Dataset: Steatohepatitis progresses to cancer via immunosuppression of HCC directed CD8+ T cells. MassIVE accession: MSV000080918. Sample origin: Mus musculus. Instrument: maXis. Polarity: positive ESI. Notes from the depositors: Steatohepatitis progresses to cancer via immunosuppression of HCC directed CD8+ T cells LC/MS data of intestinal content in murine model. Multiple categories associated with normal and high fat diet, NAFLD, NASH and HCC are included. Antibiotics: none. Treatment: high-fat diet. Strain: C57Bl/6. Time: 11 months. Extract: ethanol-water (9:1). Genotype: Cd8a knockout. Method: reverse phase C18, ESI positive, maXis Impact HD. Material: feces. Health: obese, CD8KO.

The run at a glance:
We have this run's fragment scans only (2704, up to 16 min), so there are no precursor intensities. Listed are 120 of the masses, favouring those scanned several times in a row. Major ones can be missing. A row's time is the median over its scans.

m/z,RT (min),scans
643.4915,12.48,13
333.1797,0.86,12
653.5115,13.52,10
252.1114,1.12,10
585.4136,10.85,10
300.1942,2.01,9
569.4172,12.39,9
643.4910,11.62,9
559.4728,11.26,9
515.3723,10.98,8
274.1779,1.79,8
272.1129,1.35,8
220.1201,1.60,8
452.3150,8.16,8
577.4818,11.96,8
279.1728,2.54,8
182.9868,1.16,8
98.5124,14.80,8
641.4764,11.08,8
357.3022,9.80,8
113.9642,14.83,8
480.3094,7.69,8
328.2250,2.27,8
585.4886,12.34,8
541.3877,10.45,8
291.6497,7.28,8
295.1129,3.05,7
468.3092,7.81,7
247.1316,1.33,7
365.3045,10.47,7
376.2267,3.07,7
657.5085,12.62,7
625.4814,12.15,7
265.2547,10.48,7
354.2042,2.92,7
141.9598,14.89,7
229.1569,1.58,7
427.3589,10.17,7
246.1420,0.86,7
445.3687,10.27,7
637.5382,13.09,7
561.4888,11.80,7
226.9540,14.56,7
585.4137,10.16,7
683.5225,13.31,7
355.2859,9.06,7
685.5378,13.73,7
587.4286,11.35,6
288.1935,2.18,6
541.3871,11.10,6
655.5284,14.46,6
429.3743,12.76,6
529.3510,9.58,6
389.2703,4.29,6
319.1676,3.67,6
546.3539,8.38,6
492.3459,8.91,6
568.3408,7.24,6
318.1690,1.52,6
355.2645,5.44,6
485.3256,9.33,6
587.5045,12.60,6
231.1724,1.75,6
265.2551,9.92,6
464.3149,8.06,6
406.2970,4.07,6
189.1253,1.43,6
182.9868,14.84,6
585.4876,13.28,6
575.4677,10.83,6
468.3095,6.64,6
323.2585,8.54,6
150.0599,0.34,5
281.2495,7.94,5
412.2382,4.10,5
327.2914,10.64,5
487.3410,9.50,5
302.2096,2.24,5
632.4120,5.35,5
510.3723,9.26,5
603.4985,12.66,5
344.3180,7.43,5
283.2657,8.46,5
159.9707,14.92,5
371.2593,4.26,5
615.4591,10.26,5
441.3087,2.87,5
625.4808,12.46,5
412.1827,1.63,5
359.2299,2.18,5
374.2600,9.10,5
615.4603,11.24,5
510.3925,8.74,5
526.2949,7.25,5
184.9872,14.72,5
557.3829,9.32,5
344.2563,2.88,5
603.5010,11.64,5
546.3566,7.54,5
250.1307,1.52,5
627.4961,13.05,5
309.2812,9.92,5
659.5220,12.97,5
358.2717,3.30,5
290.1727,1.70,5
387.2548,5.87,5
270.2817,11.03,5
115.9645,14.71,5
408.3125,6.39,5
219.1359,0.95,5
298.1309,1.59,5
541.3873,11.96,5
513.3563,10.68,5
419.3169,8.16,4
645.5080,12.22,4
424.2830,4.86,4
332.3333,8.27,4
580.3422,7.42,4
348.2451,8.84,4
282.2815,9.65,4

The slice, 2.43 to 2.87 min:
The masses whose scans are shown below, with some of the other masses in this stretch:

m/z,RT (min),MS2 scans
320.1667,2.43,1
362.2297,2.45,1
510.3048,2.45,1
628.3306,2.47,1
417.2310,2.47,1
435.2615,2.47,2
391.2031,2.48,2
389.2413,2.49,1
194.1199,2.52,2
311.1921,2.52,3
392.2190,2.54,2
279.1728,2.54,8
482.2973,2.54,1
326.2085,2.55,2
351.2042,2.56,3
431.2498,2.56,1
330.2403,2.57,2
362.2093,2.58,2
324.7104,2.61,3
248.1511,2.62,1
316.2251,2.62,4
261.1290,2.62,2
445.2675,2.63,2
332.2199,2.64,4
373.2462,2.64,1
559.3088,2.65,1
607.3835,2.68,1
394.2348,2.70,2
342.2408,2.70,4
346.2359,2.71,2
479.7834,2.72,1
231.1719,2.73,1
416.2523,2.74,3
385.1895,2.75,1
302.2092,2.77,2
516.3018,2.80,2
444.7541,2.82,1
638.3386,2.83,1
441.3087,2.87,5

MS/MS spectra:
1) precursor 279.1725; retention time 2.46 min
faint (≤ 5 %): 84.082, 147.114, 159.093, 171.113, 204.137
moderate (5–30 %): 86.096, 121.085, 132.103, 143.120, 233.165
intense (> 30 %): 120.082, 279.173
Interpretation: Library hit: H-Phe-Leu-OH; C15H22N2O3; [M+H]+; CC(C)CC(NC(=O)C(N)Cc1ccccc1)C(=O)O. The spectrum does not separate it from Phenylalanylisoleucine (CCC(C)C(NC(=O)C(N)Cc1ccccc1)C(=O)O).
Assigned peaks: 84.082 = C5H10N+; 86.096 = C5H12N+; 120.082 = C8H10N+; 132.103 = C6H14NO2+; 147.114 = C6H15N2O2+; 159.093 = C10H11N2+; 233.165 = C14H21N2O+ (CH2O2 lost); 279.173 = precursor

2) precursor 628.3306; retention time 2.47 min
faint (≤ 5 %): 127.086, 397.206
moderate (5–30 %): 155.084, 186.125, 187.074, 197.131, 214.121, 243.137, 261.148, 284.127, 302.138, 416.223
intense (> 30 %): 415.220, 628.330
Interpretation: C27H46N7O10+; most likely C27H45N7O10 as [M+H]+. No structure assigned.
Ranked candidates for C27H45N7O10 [M+H]+: CCC(C)C(NC(=O)C(CCC(=O)O)NC(=O)CNC(=O)C1CCCN1C(=O)C(NC(=O)C(N)CC(N)=O)C(C)C)C(=O)O (in silico) (0.08); CC(C)CC(NC(=O)C(CCC(=O)O)NC(=O)CNC(=O)C1CCCN1C(=O)C(NC(=O)C(N)CC(N)=O)C(C)C)C(=O)O (in silico) (0.03); not listed (0.89)
Assigned peaks: 155.084 = C7H11N2O2+; 186.125 = C8H16N3O2+; 197.131 = C10H17N2O2+; 628.330 = precursor

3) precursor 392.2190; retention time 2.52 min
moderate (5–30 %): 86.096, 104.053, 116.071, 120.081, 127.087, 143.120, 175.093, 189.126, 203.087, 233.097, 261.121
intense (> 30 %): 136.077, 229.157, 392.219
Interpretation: C20H30N3O5+; most likely C20H29N3O5 as [M+H]+. No structure assigned. This scan alone may not settle the call.
Ranked candidates for C20H29N3O5 [M+H]+: Tyr-Pro-Ile, CCC(C)C(NC(=O)C1CCCN1C(=O)C(N)Cc1ccc(O)cc1)C(=O)O (0.17); Tyr-Pro-Leu, CC(C)CC(NC(=O)C1CCCN1C(=O)C(N)Cc1ccc(O)cc1)C(=O)O (0.05); Leu-Tyr-Pro, CC(C)CC(N)C(=O)NC(Cc1ccc(O)cc1)C(=O)N1CCCC1C(=O)O (0.04); Tyr-Leu-Pro, CC(C)CC(NC(=O)C(N)Cc1ccc(O)cc1)C(=O)N1CCCC1C(=O)O (0.03); Ile-Tyr-Pro, CCC(C)C(N)C(=O)NC(Cc1ccc(O)cc1)C(=O)N1CCCC1C(=O)O (0.03); not listed (0.68)
Assigned peaks: 86.096 = C5H12N+; 116.071 = C5H10NO2+; 120.081 = C8H10N+; 127.087 = C6H11N2O+; 136.077 = C8H10NO+; 143.120 = C7H15N2O+; 189.126 = C8H17N2O3+; 203.087 = C16H11+; 229.157 = C11H21N2O3+; 233.097 = C17H13O+; 392.219 = precursor

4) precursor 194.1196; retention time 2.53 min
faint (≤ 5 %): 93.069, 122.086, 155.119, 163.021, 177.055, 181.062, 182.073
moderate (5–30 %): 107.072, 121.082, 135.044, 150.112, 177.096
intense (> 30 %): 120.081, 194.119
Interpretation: C11H16NO2+; most likely C11H15NO2 as [M+H]+. No structure assigned. This scan alone may not settle the call.
Assigned peaks: 120.081 = C8H10N+ (C3H6O2 lost); 135.044 = C8H7O2+ (C3H9N lost); 194.119 = precursor

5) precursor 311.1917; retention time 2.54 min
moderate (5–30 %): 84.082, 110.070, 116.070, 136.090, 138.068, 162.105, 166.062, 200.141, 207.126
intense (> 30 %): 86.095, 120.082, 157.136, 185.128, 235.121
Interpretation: By mass alone: 120.082 C8H10N+, 84.082 C5H10N+.

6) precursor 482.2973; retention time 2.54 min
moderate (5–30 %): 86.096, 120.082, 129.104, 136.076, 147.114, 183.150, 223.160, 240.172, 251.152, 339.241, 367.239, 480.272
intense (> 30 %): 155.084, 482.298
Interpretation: C23H40N5O6+; most likely C23H39N5O6 as [M+H]+. No structure assigned. Class: Polypeptides. This scan alone may not settle the call.
Assigned peaks: 86.096 = C5H12N+; 120.082 = C8H10N+; 129.104 = C6H13N2O+; 136.076 = C8H10NO+; 147.114 = C6H15N2O2+; 155.084 = C7H11N2O2+; 183.150 = C10H19N2O+; 240.172 = C12H22N3O2+; 339.241 = C17H31N4O3+; 482.298 = precursor

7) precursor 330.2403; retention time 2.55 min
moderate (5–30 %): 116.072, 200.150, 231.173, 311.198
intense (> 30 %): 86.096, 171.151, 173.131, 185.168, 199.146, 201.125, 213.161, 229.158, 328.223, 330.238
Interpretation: C16H32N3O4+; most likely C16H31N3O4 as [M+H]+. No structure assigned.
Assigned peaks: 86.096 = C5H12N+; 116.072 = C5H10NO2+; 171.151 = C9H19N2O+; 199.146 = C10H19N2O2+; 201.125 = C9H17N2O3+; 213.161 = C11H21N2O2+; 229.158 = C11H21N2O3+; 231.173 = C11H23N2O3+ (C5H9NO lost); 330.238 = precursor

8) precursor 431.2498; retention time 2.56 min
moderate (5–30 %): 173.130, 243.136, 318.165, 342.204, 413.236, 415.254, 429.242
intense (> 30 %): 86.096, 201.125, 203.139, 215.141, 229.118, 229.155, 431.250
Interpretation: C19H35N4O7+; most likely C19H34N4O7 as [M+H]+. No structure assigned.
Assigned peaks: 86.096 = C5H12N+; 173.130 = C8H17N2O2+; 201.125 = C9H17N2O3+; 203.139 = C9H19N2O3+; 215.141 = C10H19N2O3+; 229.118 = C10H17N2O4+; 229.155 = C11H21N2O3+; 243.136 = C11H19N2O4+; 318.165 = C13H24N3O6+; 342.204 = C16H28N3O5+ (C3H7NO2 lost); 431.250 = precursor

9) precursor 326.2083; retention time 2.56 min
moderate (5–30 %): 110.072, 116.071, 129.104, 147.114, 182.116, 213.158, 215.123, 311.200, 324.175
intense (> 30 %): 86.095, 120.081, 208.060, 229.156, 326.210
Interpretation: C16H28N3O4+; most likely C16H27N3O4 as [M+H]+. No structure assigned.
Assigned peaks: 110.072 = C5H8N3+; 116.071 = C5H10NO2+; 120.081 = C8H10N+; 129.104 = C6H13N2O+; 147.114 = C6H15N2O2+; 182.116 = C5H16N3O4+; 229.156 = C11H21N2O3+ (C5H7NO lost); 326.210 = precursor

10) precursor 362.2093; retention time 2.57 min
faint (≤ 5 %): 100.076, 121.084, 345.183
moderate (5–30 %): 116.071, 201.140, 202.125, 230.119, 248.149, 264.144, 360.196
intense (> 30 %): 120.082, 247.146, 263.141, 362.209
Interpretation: Tentatively Val-Phe-Pro, CC(C)C(N)C(=O)NC(Cc1ccccc1)C(=O)N1CCCC1C(=O)O or a related isomer (C19H27N3O4, [M+H]+). Class: Carboxylic acids and derivatives.
Assigned peaks: 100.076 = C5H10NO+; 116.071 = C5H10NO2+; 120.082 = C8H10N+; 201.140 = C13H17N2+; 202.125 = C13H16NO+; 230.119 = C14H16NO2+; 247.146 = C14H19N2O2+; 263.141 = C14H19N2O3+ (C5H9NO lost); 345.183 = C19H25N2O4+ (NH3 lost); 362.209 = precursor

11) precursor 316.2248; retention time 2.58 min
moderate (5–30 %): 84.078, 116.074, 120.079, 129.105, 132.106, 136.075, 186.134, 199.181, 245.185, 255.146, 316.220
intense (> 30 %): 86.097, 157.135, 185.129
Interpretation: C15H30N3O4+; most likely C15H29N3O4 as [M+H]+. No structure assigned.
Assigned peaks: 86.097 = C5H12N+; 157.135 = C8H17N2O+; 185.129 = C9H17N2O2+; 199.181 = C11H23N2O+

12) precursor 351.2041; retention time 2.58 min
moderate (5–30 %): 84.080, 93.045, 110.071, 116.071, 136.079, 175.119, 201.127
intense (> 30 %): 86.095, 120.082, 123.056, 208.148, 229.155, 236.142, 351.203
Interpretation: C17H27N4O4+; most likely C17H26N4O4 as [M+H]+. No structure assigned. This scan alone may not settle the call.
Assigned peaks: 84.080 = C5H10N+; 93.045 = C5H5N2+; 110.071 = C5H8N3+; 116.071 = C5H10NO2+; 120.082 = C8H10N+; 123.056 = C6H7N2O+; 175.119 = C6H15N4O2+; 229.155 = C11H21N2O3+; 351.203 = precursor

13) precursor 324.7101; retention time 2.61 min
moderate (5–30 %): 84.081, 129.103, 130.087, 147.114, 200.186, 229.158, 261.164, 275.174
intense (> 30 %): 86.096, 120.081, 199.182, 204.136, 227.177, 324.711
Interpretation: By mass alone: 120.081 C8H10N+, 86.096 C5H12N+, 84.081 C5H10N+.

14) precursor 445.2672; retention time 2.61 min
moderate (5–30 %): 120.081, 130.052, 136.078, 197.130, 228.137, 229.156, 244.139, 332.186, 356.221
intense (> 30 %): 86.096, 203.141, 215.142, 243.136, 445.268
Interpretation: C20H37N4O7+; most likely C20H36N4O7 as [M+H]+. No structure assigned.
Assigned peaks: 86.096 = C5H12N+; 120.081 = C8H10N+; 197.130 = C10H17N2O2+; 203.141 = C9H19N2O3+; 215.142 = C10H19N2O3+; 229.156 = C11H21N2O3+; 243.136 = C11H19N2O4+; 356.221 = C17H30N3O5+ (C3H7NO2 lost); 445.268 = precursor

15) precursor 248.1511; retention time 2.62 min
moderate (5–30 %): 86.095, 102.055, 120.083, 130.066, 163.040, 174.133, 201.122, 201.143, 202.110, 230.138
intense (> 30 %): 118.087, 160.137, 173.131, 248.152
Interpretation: Tentative composition C11H22NO5+. This scan alone may not settle the call.

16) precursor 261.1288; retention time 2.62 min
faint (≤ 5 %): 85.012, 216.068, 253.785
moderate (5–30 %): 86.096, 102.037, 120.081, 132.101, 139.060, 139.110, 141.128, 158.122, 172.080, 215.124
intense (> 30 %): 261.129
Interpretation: C11H21N2O3S+; most likely C11H20N2O3S as [M+H]+. No structure assigned. This scan alone may not settle the call.
Assigned peaks: 86.096 = C5H12N+; 102.037 = C4H8NS+; 120.081 = C8H10N+; 141.128 = C9H17O+; 172.080 = C8H14NOS+ (C3H7NO2 lost); 215.124 = C10H19N2OS+ (CH2O2 lost); 261.129 = precursor

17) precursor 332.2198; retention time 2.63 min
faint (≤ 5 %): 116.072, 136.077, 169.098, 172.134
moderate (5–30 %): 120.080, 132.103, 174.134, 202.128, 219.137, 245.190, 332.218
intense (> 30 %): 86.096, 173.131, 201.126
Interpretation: C15H30N3O5+; most likely C15H29N3O5 as [M+H]+. No structure assigned.
Ranked candidates for C15H29N3O5 [M+H]+: Ser-Leu-Leu, CC(C)CC(NC(=O)C(CC(C)C)NC(=O)C(N)CO)C(=O)O (0.23); Ser-Leu-Ile, CCC(C)C(NC(=O)C(CC(C)C)NC(=O)C(N)CO)C(=O)O (0.09); Ser-Ile-Leu, CCC(C)C(NC(=O)C(N)CO)C(=O)NC(CC(C)C)C(=O)O (0.07); Ser-Ile-Ile, CCC(C)C(NC(=O)C(NC(=O)C(N)CO)C(C)CC)C(=O)O (0.05); not listed (0.56)
Assigned peaks: 86.096 = C5H12N+; 116.072 = C5H10NO2+; 120.080 = C8H10N+; 132.103 = C6H14NO2+; 136.077 = C8H10NO+; 169.098 = C8H13N2O2+; 172.134 = C9H18NO2+; 173.131 = C8H17N2O2+; 201.126 = C9H17N2O3+; 332.218 = precursor

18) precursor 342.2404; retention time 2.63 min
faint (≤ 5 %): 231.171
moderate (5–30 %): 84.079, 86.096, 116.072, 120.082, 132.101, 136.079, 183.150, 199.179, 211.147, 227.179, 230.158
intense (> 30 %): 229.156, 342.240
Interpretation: [M+H]+ of C17H31N3O4: diprotin A, CCC(C)C(N)C(=O)N1CCCC1C(=O)NC(C(=O)O)C(C)CC, or an isomer much like it. Class: Carboxylic acids and derivatives.
Ranked candidates for C17H31N3O4 [M+H]+: diprotin A, CCC(C)C(N)C(=O)N1CCCC1C(=O)NC(C(=O)O)C(C)CC (0.32); Leu-Pro-Ile, CCC(C)C(NC(=O)C1CCCN1C(=O)C(N)CC(C)C)C(=O)O (0.06); Ile-Pro-Leu, CCC(C)C(N)C(=O)N1CCCC1C(=O)NC(CC(C)C)C(=O)O (0.04); Leu-Pro-Leu, CC(C)CC(N)C(=O)N1CCCC1C(=O)NC(CC(C)C)C(=O)O (0.03); not listed (0.55)
Assigned peaks: 86.096 = C5H12N+; 116.072 = C5H10NO2+; 120.082 = C8H10N+; 183.150 = C10H19N2O+; 229.156 = C11H21N2O3+; 231.171 = C11H23N2O3+; 342.240 = precursor

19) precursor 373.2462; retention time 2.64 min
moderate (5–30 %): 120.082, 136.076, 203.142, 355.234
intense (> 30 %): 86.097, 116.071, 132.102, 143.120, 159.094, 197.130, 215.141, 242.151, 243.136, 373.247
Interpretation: C17H33N4O5+; most likely C17H32N4O5 as [M+H]+. No structure assigned.
Assigned peaks: 86.097 = C5H12N+; 116.071 = C5H10NO2+; 120.082 = C8H10N+; 132.102 = C6H14NO2+; 136.076 = C8H10NO+; 143.120 = C7H15N2O+; 197.130 = C10H17N2O2+; 215.141 = C10H19N2O3+; 242.151 = C11H20N3O3+; 243.136 = C11H19N2O4+; 355.234 = C17H31N4O4+ (H2O lost); 373.247 = precursor

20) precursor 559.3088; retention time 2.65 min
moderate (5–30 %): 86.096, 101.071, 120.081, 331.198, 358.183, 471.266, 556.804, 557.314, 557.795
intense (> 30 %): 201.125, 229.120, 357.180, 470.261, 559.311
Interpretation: C24H43N6O9+; most likely C24H42N6O9 as [M+H]+. No structure assigned.
Assigned peaks: 86.096 = C5H12N+; 101.071 = C4H9N2O+; 120.081 = C8H10N+; 201.125 = C9H17N2O3+; 331.198 = C14H27N4O5+; 357.180 = C15H25N4O6+; 470.261 = C21H36N5O7+ (C3H7NO2 lost); 559.311 = precursor

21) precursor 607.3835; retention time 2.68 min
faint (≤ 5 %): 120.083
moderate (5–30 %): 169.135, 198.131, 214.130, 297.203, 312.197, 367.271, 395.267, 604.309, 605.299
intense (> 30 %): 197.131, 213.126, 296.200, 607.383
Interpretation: Tentatively CC(C)C(NC(=O)C1CCCN1)C(=O)NC(C(=O)NC(C(=O)N1CCCC1C(=O)N1CCCC1C(=O)O)C(C)C)C(C)C or a related isomer (C30H50N6O7, [M+H]+).
Assigned peaks: 169.135 = C9H17N2O+; 197.131 = C10H17N2O2+; 213.126 = C10H17N2O3+; 312.197 = C20H26NO2+; 607.383 = precursor

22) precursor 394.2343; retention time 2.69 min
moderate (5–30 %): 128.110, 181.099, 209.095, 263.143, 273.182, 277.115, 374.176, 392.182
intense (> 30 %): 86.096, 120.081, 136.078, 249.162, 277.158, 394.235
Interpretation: C20H32N3O5+; most likely C20H31N3O5 as [M+H]+. No structure assigned.
Assigned peaks: 86.096 = C5H12N+; 120.081 = C8H10N+; 136.078 = C8H10NO+; 181.099 = C9H13N2O2+; 209.095 = C10H13N2O3+; 249.162 = C14H21N2O2+; 273.182 = C13H25N2O4+; 277.158 = C15H21N2O3+; 394.235 = precursor

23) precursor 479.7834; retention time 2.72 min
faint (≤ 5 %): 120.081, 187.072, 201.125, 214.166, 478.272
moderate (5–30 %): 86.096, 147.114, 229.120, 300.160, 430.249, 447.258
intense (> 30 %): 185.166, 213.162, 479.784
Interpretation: By mass alone: 86.096 C5H12N+.

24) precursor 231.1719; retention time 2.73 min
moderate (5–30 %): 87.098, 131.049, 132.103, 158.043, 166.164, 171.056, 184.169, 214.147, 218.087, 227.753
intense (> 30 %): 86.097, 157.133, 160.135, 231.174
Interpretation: C11H23N2O3+; most likely C11H22N2O3 as [M+H]+. No structure assigned.
Assigned peaks: 86.097 = C5H12N+; 132.103 = C6H14NO2+ (C5H9NO lost); 157.133 = C8H17N2O+ (C3H6O2 lost); 160.135 = C8H18NO2+ (C3H5NO lost); 214.147 = C11H20NO3+ (NH3 lost); 231.174 = precursor

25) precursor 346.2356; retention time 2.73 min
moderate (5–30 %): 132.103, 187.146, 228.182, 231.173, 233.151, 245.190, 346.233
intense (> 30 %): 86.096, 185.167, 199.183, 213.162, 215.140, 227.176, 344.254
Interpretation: C16H32N3O5+; most likely C16H31N3O5 as [M+H]+. No structure assigned.
Assigned peaks: 86.096 = C5H12N+; 132.103 = C6H14NO2+; 185.167 = C10H21N2O+; 187.146 = C9H19N2O2+; 199.183 = C11H23N2O+; 213.162 = C11H21N2O2+; 215.140 = C10H19N2O3+; 227.176 = C12H23N2O2+; 231.173 = C11H23N2O3+; 233.151 = C10H21N2O4+; 346.233 = precursor

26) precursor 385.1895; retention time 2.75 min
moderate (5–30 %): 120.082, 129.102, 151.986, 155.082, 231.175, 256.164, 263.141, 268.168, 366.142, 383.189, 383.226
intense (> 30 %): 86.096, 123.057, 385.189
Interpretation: By mass alone: 120.082 C8H10N+, 86.096 C5H12N+.

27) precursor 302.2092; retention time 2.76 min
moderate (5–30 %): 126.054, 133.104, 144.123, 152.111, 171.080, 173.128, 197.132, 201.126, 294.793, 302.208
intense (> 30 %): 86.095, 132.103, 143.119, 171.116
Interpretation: Tentative composition C14H28N3O4+. This scan alone may not settle the call.
Ranked candidates for C14H27N3O4 [M+H]+: Gly-Ile-Ile, CCC(C)C(NC(=O)C(NC(=O)CN)C(C)CC)C(=O)O (0.05); Gly-Leu-Ile, CCC(C)C(NC(=O)C(CC(C)C)NC(=O)CN)C(=O)O (0.05); Gly-Ile-Leu, CCC(C)C(NC(=O)CN)C(=O)NC(CC(C)C)C(=O)O (0.04); Gly-Leu-Leu, CC(C)CC(NC(=O)C(CC(C)C)NC(=O)CN)C(=O)O (0.04); not listed (0.82)
Assigned peaks: 132.103 = C6H14NO2+; 143.119 = C7H15N2O+; 201.126 = C9H17N2O3+; 302.208 = precursor

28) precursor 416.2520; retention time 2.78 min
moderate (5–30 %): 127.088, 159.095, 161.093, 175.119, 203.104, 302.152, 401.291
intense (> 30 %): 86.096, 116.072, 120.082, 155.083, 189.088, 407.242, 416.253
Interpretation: By mass alone: 127.088 C6H11N2O+, 120.082 C8H10N+, 116.072 C5H10NO2+, 86.096 C5H12N+.

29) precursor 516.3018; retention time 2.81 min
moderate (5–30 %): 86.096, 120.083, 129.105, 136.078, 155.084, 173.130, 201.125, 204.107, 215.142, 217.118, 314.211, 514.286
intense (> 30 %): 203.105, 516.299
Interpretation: C23H42N5O8+; most likely C23H41N5O8 as [M+H]+. No structure assigned.
Assigned peaks: 86.096 = C5H12N+; 120.083 = C8H10N+; 136.078 = C8H10NO+; 173.130 = C8H17N2O2+; 201.125 = C9H17N2O3+; 203.105 = C8H15N2O4+; 217.118 = C9H17N2O4+

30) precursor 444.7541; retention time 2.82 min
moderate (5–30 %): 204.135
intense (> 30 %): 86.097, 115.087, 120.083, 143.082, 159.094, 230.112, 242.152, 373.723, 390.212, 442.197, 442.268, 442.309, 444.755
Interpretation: By mass alone: 115.087 C5H11N2O+, 86.097 C5H12N+.

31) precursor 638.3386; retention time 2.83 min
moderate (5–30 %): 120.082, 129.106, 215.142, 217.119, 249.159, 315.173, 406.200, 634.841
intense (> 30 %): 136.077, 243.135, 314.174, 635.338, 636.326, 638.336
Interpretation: By mass alone: 120.082 C8H10N+.

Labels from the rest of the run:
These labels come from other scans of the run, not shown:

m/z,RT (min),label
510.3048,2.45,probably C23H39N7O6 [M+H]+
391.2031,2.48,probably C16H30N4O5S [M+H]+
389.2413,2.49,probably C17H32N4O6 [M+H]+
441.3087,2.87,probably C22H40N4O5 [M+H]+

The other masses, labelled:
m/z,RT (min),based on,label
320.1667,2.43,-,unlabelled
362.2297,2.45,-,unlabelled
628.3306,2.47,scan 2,probably C27H45N7O10 [M+H]+
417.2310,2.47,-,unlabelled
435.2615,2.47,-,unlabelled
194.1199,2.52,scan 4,probably C11H15NO2 [M+H]+
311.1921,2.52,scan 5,unlabelled
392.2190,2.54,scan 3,probably C20H29N3O5 [M+H]+
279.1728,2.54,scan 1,"putatively H-Phe-Leu-OH or an isomer, C15H22N2O3 [M+H]+"
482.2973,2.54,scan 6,probably C23H39N5O6 [M+H]+
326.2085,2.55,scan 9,probably C16H27N3O4 [M+H]+
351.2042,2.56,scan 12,probably C17H26N4O4 [M+H]+
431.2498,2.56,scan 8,probably C19H34N4O7 [M+H]+
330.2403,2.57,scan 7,probably C16H31N3O4 [M+H]+
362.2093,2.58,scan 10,"tentatively Val-Phe-Pro or an isomer, C19H27N3O4 [M+H]+"
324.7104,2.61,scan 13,unlabelled
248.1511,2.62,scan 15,tentatively C11H22NO5+
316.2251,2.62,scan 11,probably C15H29N3O4 [M+H]+
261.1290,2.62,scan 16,probably C11H20N2O3S [M+H]+
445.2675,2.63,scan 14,probably C20H36N4O7 [M+H]+
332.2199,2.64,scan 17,probably C15H29N3O5 [M+H]+
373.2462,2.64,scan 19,probably C17H32N4O5 [M+H]+
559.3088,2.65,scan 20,probably C24H42N6O9 [M+H]+
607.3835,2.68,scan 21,"tentatively CC(C)C(NC(=O)C1CCCN1)C(=O)NC(C(=O)NC(C(=O)N1CCCC1C(=O)N1CCCC1C(=O)O)C(C)C)C(C)C or an isomer, C30H50N6O7 [M+H]+"
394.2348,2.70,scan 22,probably C20H31N3O5 [M+H]+
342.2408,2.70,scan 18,"diprotin A or an isomer, C17H31N3O4 [M+H]+"
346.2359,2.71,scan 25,probably C16H31N3O5 [M+H]+
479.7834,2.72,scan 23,unlabelled
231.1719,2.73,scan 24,probably C11H22N2O3 [M+H]+
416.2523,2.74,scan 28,unlabelled
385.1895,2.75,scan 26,unlabelled
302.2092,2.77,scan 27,tentatively C14H28N3O4+
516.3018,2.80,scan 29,probably C23H41N5O8 [M+H]+
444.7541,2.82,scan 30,unlabelled
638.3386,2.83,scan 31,unlabelled